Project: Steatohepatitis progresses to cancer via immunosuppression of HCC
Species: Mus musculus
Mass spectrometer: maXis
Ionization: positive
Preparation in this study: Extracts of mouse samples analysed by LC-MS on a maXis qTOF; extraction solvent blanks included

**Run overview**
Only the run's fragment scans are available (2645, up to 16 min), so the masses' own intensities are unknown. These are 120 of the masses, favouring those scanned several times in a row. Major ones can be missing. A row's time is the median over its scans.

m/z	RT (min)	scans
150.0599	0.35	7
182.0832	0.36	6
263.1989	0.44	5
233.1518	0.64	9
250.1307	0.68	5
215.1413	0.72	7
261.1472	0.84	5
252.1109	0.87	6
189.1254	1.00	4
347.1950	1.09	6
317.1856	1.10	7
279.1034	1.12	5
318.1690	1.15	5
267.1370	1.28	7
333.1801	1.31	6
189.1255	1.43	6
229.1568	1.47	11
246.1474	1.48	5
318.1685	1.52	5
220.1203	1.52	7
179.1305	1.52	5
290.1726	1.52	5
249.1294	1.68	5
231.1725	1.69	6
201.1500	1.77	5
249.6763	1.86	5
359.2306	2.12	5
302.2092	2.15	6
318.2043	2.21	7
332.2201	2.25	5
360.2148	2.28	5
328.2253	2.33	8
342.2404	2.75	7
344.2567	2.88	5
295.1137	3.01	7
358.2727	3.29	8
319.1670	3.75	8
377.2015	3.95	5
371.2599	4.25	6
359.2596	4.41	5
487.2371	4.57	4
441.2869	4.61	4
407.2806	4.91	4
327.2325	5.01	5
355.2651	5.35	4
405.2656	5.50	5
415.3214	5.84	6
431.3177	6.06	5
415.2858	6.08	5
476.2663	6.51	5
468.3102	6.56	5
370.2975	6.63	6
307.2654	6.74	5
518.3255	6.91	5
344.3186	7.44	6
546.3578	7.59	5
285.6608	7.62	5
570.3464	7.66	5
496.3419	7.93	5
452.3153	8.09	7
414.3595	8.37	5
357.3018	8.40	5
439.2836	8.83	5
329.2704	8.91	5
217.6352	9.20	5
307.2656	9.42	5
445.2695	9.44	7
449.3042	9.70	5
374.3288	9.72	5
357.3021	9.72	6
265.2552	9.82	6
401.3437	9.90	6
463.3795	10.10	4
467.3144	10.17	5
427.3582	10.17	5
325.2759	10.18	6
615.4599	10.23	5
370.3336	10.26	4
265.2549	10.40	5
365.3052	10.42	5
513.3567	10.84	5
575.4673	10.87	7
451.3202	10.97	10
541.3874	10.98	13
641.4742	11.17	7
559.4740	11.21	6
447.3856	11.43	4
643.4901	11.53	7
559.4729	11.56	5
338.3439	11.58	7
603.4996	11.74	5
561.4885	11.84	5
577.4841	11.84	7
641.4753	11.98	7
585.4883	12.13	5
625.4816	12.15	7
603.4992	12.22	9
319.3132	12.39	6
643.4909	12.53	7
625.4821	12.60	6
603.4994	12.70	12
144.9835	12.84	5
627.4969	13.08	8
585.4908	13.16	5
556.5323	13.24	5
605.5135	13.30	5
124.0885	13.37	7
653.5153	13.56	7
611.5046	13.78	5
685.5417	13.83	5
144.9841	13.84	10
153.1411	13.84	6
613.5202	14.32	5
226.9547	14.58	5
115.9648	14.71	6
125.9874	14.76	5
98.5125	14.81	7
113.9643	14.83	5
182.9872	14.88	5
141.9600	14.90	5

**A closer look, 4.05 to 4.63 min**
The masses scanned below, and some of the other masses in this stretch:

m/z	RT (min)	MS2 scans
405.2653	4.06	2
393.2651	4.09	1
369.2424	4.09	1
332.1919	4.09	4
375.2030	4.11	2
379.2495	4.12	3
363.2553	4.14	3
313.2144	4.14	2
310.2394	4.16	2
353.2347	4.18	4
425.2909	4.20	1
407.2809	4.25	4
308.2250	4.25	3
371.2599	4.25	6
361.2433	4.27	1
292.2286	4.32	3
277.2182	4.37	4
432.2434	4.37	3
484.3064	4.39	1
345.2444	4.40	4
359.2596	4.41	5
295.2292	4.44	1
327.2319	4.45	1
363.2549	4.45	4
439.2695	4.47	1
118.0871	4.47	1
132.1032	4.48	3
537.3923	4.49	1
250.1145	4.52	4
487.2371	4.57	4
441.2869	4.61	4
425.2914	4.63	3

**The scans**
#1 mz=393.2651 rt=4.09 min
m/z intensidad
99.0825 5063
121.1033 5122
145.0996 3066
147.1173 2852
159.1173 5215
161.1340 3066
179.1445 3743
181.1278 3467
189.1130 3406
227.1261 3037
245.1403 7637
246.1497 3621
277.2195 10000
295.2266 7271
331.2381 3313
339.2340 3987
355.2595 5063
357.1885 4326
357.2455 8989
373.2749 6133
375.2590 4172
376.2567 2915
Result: Composition C23H37O5+; not identified further.
Chance of each structure for C23H36O5 [M+H]+: 20,22-dihydrodigoxigenin, CC12CCC(O)CC1CCC1C2CC(O)C2(C)C(C3COC(=O)C3)CCC12O: 7%; CC(CCC(=O)O)C1CCC2C3CCC4CC(O)CCC4(C)C3C(=O)C(O)C12: 3%; something else: 90%
Peak formulas, by exact mass: 99.0825: C6H11O+; 121.1033: C9H13+; 147.1173: C11H15+; 159.1173: C12H15+; 161.1340: C12H17+; 179.1445: C12H19O+; 189.1130: C9H17O4+; 245.1403: C12H21O5+ (C11H16 lost); 277.2195: C18H29O2+ (C5H8O3 lost); 295.2266: C18H31O3+ (C5H6O2 lost); 339.2340: C23H31O2+ (3 H2O lost); 357.2455: C23H33O3+ (2 H2O lost); 375.2590: C23H35O4+ (H2O lost)

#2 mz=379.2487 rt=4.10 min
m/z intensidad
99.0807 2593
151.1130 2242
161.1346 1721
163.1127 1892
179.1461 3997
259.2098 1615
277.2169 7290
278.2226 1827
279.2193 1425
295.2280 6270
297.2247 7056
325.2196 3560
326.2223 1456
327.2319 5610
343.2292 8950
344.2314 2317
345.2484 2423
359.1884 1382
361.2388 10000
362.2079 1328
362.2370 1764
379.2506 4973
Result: Best ion formula, uncertain: C22H35O5+.
Peak formulas, by exact mass: 99.0807: C6H11O+; 151.1130: C10H15O+; 161.1346: C12H17+; 163.1127: C11H15O+; 179.1461: C12H19O+; 259.2098: C18H27O+ (C4H8O4 lost); 277.2169: C18H29O2+ (C4H6O3 lost); 295.2280: C18H31O3+ (C4H4O2 lost); 297.2247: C21H29O+; 325.2196: C22H29O2+ (3 H2O lost); 343.2292: C22H31O3+ (2 H2O lost); 361.2388: C22H33O4+ (H2O lost); 379.2506: C22H35O5+ precursor

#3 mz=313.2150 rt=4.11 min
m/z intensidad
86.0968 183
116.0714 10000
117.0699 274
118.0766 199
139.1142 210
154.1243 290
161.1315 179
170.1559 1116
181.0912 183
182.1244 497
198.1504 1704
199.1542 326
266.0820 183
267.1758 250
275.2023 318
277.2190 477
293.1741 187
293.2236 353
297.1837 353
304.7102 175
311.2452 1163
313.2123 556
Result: Likely formula C16H28N2O4 ([M+H]+, ion C16H29N2O4+).
Peak formulas, by exact mass: 116.0714: C5H10NO2+ (C11H19NO2 lost); 170.1559: C10H20NO+ (C6H9NO3 lost); 198.1504: C11H20NO2+ (C5H9NO2 lost); 313.2123: C16H29N2O4+ precursor

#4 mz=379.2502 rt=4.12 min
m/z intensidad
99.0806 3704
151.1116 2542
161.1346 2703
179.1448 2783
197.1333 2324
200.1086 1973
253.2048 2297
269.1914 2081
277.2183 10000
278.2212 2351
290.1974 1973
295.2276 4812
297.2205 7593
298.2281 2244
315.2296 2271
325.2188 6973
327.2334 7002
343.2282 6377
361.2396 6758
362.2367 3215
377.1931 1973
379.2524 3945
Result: Likely formula C22H34O5 ([M+H]+, ion C22H35O5+).
Chance of each structure for C22H34O5 [M+H]+: CC(C(=O)O)C1CCC2C3C(O)CC4CC(O)CCC4(C)C3CC(=O)C12C: 5%; CC(C(=O)O)C1CCC2C3C(=O)CC4CC(O)CCC4(C)C3C(O)CC12C: 5%; something else: 90%
Peak formulas, by exact mass: 99.0806: C6H11O+; 151.1116: C10H15O+; 161.1346: C12H17+; 179.1448: C12H19O+; 197.1333: C15H17+; 269.1914: C19H25O+; 277.2183: C18H29O2+ (C4H6O3 lost); 295.2276: C18H31O3+ (C4H4O2 lost); 297.2205: C21H29O+; 325.2188: C22H29O2+ (3 H2O lost); 343.2282: C22H31O3+ (2 H2O lost); 361.2396: C22H33O4+ (H2O lost); 379.2524: C22H35O5+ precursor

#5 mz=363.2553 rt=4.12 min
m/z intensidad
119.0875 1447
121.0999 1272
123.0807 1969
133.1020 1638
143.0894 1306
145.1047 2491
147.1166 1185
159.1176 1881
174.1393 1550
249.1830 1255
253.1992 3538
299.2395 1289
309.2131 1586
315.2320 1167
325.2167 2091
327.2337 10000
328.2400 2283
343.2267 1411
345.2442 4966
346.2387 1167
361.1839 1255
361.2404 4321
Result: Composition C22H35O4+; not identified further.
Peak formulas, by exact mass: 119.0875: C9H11+; 123.0807: C8H11O+; 133.1020: C10H13+; 147.1166: C11H15+; 159.1176: C12H15+; 253.1992: C19H25+; 299.2395: C21H31O+ (CH2O2 + H2O lost); 315.2320: C21H31O2+ (CH4O2 lost); 327.2337: C22H31O2+ (2 H2O lost); 345.2442: C22H33O3+ (H2O lost)

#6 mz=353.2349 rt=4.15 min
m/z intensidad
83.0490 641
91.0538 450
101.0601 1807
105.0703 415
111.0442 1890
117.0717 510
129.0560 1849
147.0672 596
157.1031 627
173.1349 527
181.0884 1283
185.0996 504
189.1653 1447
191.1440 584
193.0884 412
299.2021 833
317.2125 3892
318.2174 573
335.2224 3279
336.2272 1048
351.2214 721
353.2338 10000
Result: Composition C20H33O5+; not identified further.
Peak formulas, by exact mass: 83.0490: C5H7O+; 91.0538: C7H7+; 101.0601: C5H9O2+; 105.0703: C8H9+; 111.0442: C6H7O2+; 117.0717: C9H9+; 129.0560: C6H9O3+; 147.0672: C6H11O4+; 157.1031: C12H13+; 173.1349: C13H17+ (C7H16O5 lost); 181.0884: C10H13O3+ (C10H20O2 lost); 189.1653: C14H21+ (C6H12O5 lost); 191.1440: C13H19O+ (C7H14O4 lost); 193.0884: C11H13O3+ (C9H20O2 lost); 299.2021: C20H27O2+ (3 H2O lost); 317.2125: C20H29O3+ (2 H2O lost); 335.2224: C20H31O4+ (H2O lost); 353.2338: C20H33O5+ precursor

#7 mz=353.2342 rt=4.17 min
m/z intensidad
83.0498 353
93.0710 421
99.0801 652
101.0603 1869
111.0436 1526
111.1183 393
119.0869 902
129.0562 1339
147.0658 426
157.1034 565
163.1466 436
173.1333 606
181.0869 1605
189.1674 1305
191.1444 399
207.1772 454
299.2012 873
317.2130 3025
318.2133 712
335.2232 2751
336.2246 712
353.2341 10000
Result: Composition C20H33O5+; not identified further.
Peak formulas, by exact mass: 83.0498: C5H7O+; 93.0710: C7H9+; 99.0801: C6H11O+; 101.0603: C5H9O2+; 111.0436: C6H7O2+; 111.1183: C8H15+; 119.0869: C9H11+; 129.0562: C6H9O3+; 147.0658: C6H11O4+; 157.1034: C12H13+; 173.1333: C13H17+ (C7H16O5 lost); 181.0869: C10H13O3+ (C10H20O2 lost); 191.1444: C13H19O+ (C7H14O4 lost); 207.1772: C14H23O+ (C6H10O4 lost); 299.2012: C20H27O2+ (3 H2O lost); 317.2130: C20H29O3+ (2 H2O lost); 335.2232: C20H31O4+ (H2O lost); 353.2341: C20H33O5+ precursor

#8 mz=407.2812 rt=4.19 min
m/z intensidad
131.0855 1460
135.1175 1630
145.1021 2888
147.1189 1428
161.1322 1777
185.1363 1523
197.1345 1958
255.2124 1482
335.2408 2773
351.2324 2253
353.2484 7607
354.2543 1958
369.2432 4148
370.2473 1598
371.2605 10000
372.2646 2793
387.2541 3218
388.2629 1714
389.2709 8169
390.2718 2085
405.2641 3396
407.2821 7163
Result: Composition C24H39O5+; not identified further.
Peak formulas, by exact mass: 131.0855: C10H11+; 135.1175: C10H15+; 145.1021: C11H13+; 147.1189: C11H15+; 161.1322: C12H17+; 197.1345: C15H17+; 255.2124: C19H27+ (C5H12O5 lost); 335.2408: C24H31O+; 353.2484: C24H33O2+ (3 H2O lost); 371.2605: C24H35O3+ (2 H2O lost); 389.2709: C24H37O4+ (H2O lost); 407.2821: C24H39O5+ precursor

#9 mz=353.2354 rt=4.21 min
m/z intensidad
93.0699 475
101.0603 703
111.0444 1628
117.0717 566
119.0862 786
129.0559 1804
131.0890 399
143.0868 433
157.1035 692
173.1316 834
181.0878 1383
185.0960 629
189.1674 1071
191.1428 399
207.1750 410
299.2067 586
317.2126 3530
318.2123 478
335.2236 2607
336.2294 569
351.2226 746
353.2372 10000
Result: Best ion formula, uncertain: C20H33O5+.
Peak formulas, by exact mass: 93.0699: C7H9+; 101.0603: C5H9O2+; 111.0444: C6H7O2+; 117.0717: C9H9+; 119.0862: C9H11+; 129.0559: C6H9O3+; 143.0868: C11H11+; 157.1035: C12H13+; 181.0878: C10H13O3+ (C10H20O2 lost); 185.0960: C13H13O+; 191.1428: C13H19O+ (C7H14O4 lost); 207.1750: C14H23O+ (C6H10O4 lost); 317.2126: C20H29O3+ (2 H2O lost); 335.2236: C20H31O4+ (H2O lost); 353.2372: C20H33O5+ precursor

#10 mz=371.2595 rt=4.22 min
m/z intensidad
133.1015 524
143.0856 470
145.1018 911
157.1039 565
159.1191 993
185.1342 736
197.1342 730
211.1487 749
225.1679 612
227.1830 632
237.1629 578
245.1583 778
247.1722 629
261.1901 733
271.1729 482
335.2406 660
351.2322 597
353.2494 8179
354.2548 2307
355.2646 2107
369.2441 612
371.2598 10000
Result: Level 3: related to the [M+H-2H2O]+ ion of cholic acid, CC(CCC(=O)O)C1CCC2C3C(O)CC4CC(O)CCC4(C)C3CC(O)C12C, with -H2 (-2.0157 Da). That gives C24H35O3+. The link is tentative.
Peak formulas, by exact mass: 133.1015: C10H13+; 143.0856: C11H11+; 145.1018: C11H13+; 157.1039: C12H13+; 159.1191: C12H15+; 185.1342: C14H17+ (C10H18O3 lost); 197.1342: C15H17+ (C9H18O3 lost); 211.1487: C16H19+ (C8H16O3 lost); 227.1830: C17H23+ (C7H12O3 lost); 237.1629: C18H21+ (C6H14O3 lost); 247.1722: C16H23O2+ (C8H12O lost); 271.1729: C18H23O2+ (C6H12O lost); 335.2406: C24H31O+ (2 H2O lost); 353.2494: C24H33O2+ (H2O lost); 371.2598: C24H35O3+ precursor

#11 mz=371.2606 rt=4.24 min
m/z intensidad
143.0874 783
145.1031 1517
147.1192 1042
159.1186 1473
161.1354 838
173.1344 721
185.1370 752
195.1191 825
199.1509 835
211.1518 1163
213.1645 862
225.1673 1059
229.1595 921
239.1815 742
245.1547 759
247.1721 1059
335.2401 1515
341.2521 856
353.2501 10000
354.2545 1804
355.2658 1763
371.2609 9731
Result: Composition C24H35O3+; not identified further. May be an in-source fragment.
Peak formulas, by exact mass: 143.0874: C11H11+; 145.1031: C11H13+; 147.1192: C11H15+; 159.1186: C12H15+; 173.1344: C13H17+ (C11H18O3 lost); 195.1191: C15H15+ (C9H20O3 lost); 199.1509: C15H19+ (C9H16O3 lost); 211.1518: C16H19+ (C8H16O3 lost); 213.1645: C16H21+ (C8H14O3 lost); 225.1673: C17H21+ (C7H14O3 lost); 229.1595: C16H21O+ (C8H14O2 lost); 239.1815: C18H23+ (C6H12O3 lost); 245.1547: C16H21O2+ (C8H14O lost); 247.1721: C16H23O2+ (C8H12O lost); 335.2401: C24H31O+ (2 H2O lost); 341.2521: C23H33O2+ (CH2O lost); 353.2501: C24H33O2+ (H2O lost); 371.2609: C24H35O3+ precursor

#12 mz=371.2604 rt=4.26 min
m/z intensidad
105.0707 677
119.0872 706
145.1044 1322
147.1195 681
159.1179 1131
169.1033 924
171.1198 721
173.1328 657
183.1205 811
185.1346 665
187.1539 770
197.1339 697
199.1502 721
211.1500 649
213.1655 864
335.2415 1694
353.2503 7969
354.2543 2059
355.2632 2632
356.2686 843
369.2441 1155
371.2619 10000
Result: Composition C24H35O3+; not identified further. May be an in-source fragment.
Peak formulas, by exact mass: 105.0707: C8H9+; 119.0872: C9H11+; 147.1195: C11H15+; 159.1179: C12H15+; 169.1033: C13H13+; 171.1198: C13H15+; 173.1328: C13H17+ (C11H18O3 lost); 185.1346: C14H17+ (C10H18O3 lost); 197.1339: C15H17+ (C9H18O3 lost); 199.1502: C15H19+ (C9H16O3 lost); 211.1500: C16H19+ (C8H16O3 lost); 213.1655: C16H21+ (C8H14O3 lost); 335.2415: C24H31O+ (2 H2O lost); 353.2503: C24H33O2+ (H2O lost); 371.2619: C24H35O3+ precursor

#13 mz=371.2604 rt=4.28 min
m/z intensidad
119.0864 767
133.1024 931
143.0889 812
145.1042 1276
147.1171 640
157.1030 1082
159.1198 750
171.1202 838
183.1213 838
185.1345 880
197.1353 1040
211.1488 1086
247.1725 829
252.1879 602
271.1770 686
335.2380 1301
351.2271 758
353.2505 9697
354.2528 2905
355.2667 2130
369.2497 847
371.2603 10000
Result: Composition C24H35O3+; not identified further. Class: Steroids and steroid derivatives. May be an in-source fragment.
Peak formulas, by exact mass: 119.0864: C9H11+; 133.1024: C10H13+; 147.1171: C11H15+; 157.1030: C12H13+; 185.1345: C14H17+ (C10H18O3 lost); 197.1353: C15H17+ (C9H18O3 lost); 211.1488: C16H19+ (C8H16O3 lost); 247.1725: C16H23O2+ (C8H12O lost); 335.2380: C24H31O+ (2 H2O lost); 353.2505: C24H33O2+ (H2O lost); 371.2603: C24H35O3+ precursor

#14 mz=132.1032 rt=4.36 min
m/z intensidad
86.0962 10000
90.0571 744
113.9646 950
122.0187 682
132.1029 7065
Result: Likely formula C6H13NO2 ([M+H]+, ion C6H14NO2+).
Chance of each structure for C6H13NO2 [M+H]+: Leucine, CC(C)CC(N)C(=O)O: 50%; 2-(propylamino)propanoic acid, CCCNC(C)C(=O)O: 4%; 2-(propan-2-ylamino)propanoic acid, CC(C)NC(C)C(=O)O: 4%; something else: 42%
Peak formulas, by exact mass: 86.0962: C5H12N+ (CH2O2 lost); 90.0571: C3H8NO2+ (C3H6 lost); 132.1029: C6H14NO2+ precursor

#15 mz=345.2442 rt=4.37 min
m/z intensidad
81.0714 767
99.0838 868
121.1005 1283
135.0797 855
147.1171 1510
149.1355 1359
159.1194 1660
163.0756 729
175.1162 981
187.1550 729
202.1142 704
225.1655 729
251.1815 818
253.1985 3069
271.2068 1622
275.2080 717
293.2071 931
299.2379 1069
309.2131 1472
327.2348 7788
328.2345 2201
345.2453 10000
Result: Composition C22H33O3+; not identified further.
Peak formulas, by exact mass: 81.0714: C6H9+; 121.1005: C9H13+; 135.0797: C9H11O+; 147.1171: C11H15+ (C11H18O3 lost); 159.1194: C12H15+ (C10H18O3 lost); 163.0756: C10H11O2+ (C12H22O lost); 225.1655: C17H21+ (C5H12O3 lost); 251.1815: C19H23+; 253.1985: C19H25+ (C3H8O3 lost); 271.2068: C19H27O+ (C3H6O2 lost); 299.2379: C21H31O+ (CH2O2 lost); 327.2348: C22H31O2+ (H2O lost); 345.2453: C22H33O3+ precursor

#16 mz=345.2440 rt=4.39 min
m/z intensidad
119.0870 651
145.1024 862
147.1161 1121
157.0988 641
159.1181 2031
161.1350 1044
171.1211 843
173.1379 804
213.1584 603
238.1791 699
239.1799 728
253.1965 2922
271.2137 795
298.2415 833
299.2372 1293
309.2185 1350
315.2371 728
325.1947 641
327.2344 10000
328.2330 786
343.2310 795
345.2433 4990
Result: Composition C22H33O3+; not identified further.
Peak formulas, by exact mass: 119.0870: C9H11+; 145.1024: C11H13+; 159.1181: C12H15+ (C10H18O3 lost); 161.1350: C12H17+ (C10H16O3 lost); 239.1799: C18H23+ (C4H10O3 lost); 253.1965: C19H25+ (C3H8O3 lost); 299.2372: C21H31O+ (CH2O2 lost); 315.2371: C21H31O2+ (CH2O lost); 327.2344: C22H31O2+ (H2O lost); 345.2433: C22H33O3+ precursor

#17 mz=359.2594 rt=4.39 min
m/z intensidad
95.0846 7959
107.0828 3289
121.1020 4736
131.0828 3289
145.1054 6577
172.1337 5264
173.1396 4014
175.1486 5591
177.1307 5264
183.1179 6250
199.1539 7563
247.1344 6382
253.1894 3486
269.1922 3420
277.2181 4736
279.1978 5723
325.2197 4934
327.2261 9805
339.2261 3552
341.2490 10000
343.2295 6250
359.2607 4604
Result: Best ion formula, uncertain: C23H35O3+.

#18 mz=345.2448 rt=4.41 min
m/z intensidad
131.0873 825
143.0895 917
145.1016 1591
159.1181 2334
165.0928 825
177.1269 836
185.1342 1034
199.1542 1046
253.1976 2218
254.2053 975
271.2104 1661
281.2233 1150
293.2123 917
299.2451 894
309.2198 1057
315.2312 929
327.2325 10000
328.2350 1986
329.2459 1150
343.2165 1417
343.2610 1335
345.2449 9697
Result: Composition C22H33O3+; not identified further.
Peak formulas, by exact mass: 131.0873: C10H11+; 145.1016: C11H13+; 159.1181: C12H15+ (C10H18O3 lost); 165.0928: C10H13O2+ (C12H20O lost); 177.1269: C12H17O+ (C10H16O2 lost); 185.1342: C14H17+ (C8H16O3 lost); 253.1976: C19H25+ (C3H8O3 lost); 293.2123: C18H29O3+ (C4H4 lost); 315.2312: C21H31O2+ (CH2O lost); 327.2325: C22H31O2+ (H2O lost); 345.2449: C22H33O3+ precursor

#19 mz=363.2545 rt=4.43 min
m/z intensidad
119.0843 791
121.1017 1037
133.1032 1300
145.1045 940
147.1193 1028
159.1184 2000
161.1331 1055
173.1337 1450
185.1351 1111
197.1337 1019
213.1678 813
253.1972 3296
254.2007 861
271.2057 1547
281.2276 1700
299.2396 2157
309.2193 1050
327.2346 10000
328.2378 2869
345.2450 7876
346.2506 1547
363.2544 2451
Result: Level 3: related to the [M+H-2H2O]+ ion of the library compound, CC(CCCC(C)C1CCC2C3C(O)CC4CC(O)C(O)CC4(C)C3CC(O)C12C)C(=O)O, with -C5H8 (-68.0626 Da). Ion formula C22H35O4+. The formula is firmer than the structure.
Peak formulas, by exact mass: 121.1017: C9H13+; 133.1032: C10H13+; 147.1193: C11H15+; 159.1184: C12H15+; 161.1331: C12H17+; 173.1337: C13H17+ (C9H18O4 lost); 185.1351: C14H17+ (C8H18O4 lost); 197.1337: C15H17+; 253.1972: C19H25+; 271.2057: C19H27O+ (C3H8O3 lost); 299.2396: C21H31O+ (CH2O2 + H2O lost); 327.2346: C22H31O2+ (2 H2O lost); 345.2450: C22H33O3+ (H2O lost); 363.2544: C22H35O4+ precursor

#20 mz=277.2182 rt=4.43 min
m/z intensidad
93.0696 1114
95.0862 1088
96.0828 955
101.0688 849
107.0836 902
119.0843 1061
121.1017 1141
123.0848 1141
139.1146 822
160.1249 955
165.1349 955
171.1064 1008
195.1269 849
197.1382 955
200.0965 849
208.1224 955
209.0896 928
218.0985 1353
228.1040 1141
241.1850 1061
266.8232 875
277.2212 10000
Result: Composition C18H29O2+; not identified further. A better scan would help confirm this.

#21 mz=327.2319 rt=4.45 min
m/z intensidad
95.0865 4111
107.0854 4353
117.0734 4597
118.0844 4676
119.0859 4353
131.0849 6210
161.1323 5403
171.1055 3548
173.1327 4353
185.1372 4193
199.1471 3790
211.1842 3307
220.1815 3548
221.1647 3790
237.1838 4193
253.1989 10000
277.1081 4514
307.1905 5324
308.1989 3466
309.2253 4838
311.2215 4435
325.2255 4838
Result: Best ion formula, uncertain: C22H31O2+. A better scan would help confirm this.

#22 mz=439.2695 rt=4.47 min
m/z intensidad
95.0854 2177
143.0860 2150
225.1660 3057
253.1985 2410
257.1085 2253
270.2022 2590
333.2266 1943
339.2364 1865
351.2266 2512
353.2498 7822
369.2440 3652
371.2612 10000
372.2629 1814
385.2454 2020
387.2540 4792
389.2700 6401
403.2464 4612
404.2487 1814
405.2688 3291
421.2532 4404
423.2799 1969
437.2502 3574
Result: Best ion formula, uncertain: C24H39O7+.

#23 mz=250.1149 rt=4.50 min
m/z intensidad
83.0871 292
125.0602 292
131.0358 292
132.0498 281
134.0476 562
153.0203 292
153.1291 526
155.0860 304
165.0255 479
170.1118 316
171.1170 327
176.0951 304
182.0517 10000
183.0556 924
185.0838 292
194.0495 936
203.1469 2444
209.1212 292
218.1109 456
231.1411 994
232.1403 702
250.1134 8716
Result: [M+H]+ of C11H15N5S; best candidate, uncertain: N-(3-methylbut-2-enyl)-2-methylsulfanyl-7H-purin-6-amine, CSc1nc(NCC=C(C)C)c2[nH]cnc2n1.
Chance of each structure for C11H15N5S [M+H]+: N-(3-methylbut-2-enyl)-2-methylsulfanyl-7H-purin-6-amine, CSc1nc(NCC=C(C)C)c2[nH]cnc2n1: 56%; something else: 44%
Peak formulas, by exact mass: 134.0476: C5H4N5+ (C6H12S lost); 165.0255: C6H5N4S+ (C5H11N lost); 182.0517: C6H8N5S+ (C5H8 lost); 194.0495: C7H8N5S+ (C4H8 lost); 250.1134: C11H16N5S+ precursor

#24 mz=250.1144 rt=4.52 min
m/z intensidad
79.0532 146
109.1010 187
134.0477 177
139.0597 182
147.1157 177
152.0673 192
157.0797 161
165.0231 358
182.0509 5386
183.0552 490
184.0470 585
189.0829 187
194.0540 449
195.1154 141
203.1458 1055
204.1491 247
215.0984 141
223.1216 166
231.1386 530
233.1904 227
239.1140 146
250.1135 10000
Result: [M+H]+ of C11H15N5S; best candidate, uncertain: N-(3-methylbut-2-enyl)-2-methylsulfanyl-7H-purin-6-amine, CSc1nc(NCC=C(C)C)c2[nH]cnc2n1.
Chance of each structure for C11H15N5S [M+H]+: N-(3-methylbut-2-enyl)-2-methylsulfanyl-7H-purin-6-amine, CSc1nc(NCC=C(C)C)c2[nH]cnc2n1: 57%; something else: 43%
Peak formulas, by exact mass: 165.0231: C6H5N4S+ (C5H11N lost); 182.0509: C6H8N5S+ (C5H8 lost); 250.1135: C11H16N5S+ precursor

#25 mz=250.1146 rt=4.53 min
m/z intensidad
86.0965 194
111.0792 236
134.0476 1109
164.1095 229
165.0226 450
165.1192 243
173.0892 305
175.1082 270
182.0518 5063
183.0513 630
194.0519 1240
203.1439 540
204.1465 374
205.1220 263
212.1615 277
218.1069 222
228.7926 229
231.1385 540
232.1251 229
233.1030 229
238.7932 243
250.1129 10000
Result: [M+H]+ of C11H15N5S; best candidate, uncertain: N-(3-methylbut-2-enyl)-2-methylsulfanyl-7H-purin-6-amine, CSc1nc(NCC=C(C)C)c2[nH]cnc2n1.
Chance of each structure for C11H15N5S [M+H]+: N-(3-methylbut-2-enyl)-2-methylsulfanyl-7H-purin-6-amine, CSc1nc(NCC=C(C)C)c2[nH]cnc2n1: 54%; something else: 46%
Peak formulas, by exact mass: 134.0476: C5H4N5+ (C6H12S lost); 165.0226: C6H5N4S+ (C5H11N lost); 182.0518: C6H8N5S+ (C5H8 lost); 194.0519: C7H8N5S+ (C4H8 lost); 250.1129: C11H16N5S+ precursor

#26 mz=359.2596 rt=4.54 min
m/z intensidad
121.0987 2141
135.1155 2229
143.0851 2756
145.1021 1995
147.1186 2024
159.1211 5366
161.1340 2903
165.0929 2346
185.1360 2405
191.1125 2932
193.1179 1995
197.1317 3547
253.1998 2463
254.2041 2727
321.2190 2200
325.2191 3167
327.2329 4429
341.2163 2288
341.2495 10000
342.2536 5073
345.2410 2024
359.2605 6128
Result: Composition C23H35O3+; not identified further.

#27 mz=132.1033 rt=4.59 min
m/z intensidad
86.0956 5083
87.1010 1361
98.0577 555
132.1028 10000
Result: Likely formula C6H13NO2 ([M+H]+, ion C6H14NO2+).
Chance of each structure for C6H13NO2 [M+H]+: Isoleucine, CCC(C)C(N)C(=O)O: 30%; Leucine, CC(C)CC(N)C(=O)O: 5%; something else: 65%
Peak formulas, by exact mass: 86.0956: C5H12N+ (CH2O2 lost); 132.1028: C6H14NO2+ precursor

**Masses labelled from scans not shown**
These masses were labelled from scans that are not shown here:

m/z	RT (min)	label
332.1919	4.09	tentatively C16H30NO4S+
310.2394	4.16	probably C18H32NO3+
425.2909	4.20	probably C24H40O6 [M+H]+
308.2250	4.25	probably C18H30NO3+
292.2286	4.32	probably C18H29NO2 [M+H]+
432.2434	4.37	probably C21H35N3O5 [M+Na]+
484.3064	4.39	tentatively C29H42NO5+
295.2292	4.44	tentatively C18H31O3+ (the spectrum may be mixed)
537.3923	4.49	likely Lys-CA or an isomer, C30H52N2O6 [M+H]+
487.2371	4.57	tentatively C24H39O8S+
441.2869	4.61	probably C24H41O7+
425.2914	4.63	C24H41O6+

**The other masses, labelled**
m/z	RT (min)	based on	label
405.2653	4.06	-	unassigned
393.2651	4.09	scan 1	C23H37O5+
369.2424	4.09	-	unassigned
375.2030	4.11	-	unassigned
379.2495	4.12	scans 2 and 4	probably C22H34O5 [M+H]+
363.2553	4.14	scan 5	C22H35O4+
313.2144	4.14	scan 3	probably C16H28N2O4 [M+H]+
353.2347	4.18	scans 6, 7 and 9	C20H33O5+
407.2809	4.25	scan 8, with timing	probably [M+H-H2O]+ of the molecule that gives 425.2909 (C24H40O6)
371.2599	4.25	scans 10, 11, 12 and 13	C24H35O3+
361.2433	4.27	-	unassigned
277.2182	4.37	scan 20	probably C18H29O2+
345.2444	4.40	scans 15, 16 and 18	C22H33O3+
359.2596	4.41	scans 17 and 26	tentatively C23H35O3+
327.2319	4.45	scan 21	tentatively C22H31O2+
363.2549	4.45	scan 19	C22H35O4+
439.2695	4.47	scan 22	tentatively C24H39O7+
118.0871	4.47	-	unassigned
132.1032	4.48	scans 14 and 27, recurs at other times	probably C6H13NO2 [M+H]+ (perhaps background, or a peak's tail)
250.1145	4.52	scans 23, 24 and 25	tentatively N-(3-methylbut-2-enyl)-2-methylsulfanyl-7H-purin-6-amine, C11H15N5S [M+H]+

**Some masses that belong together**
- At 4.20 min, 2 masses probably come from one molecule, C24H40O6: 425.2909 [M+H]+ and 407.2809 [M+H-H2O]+.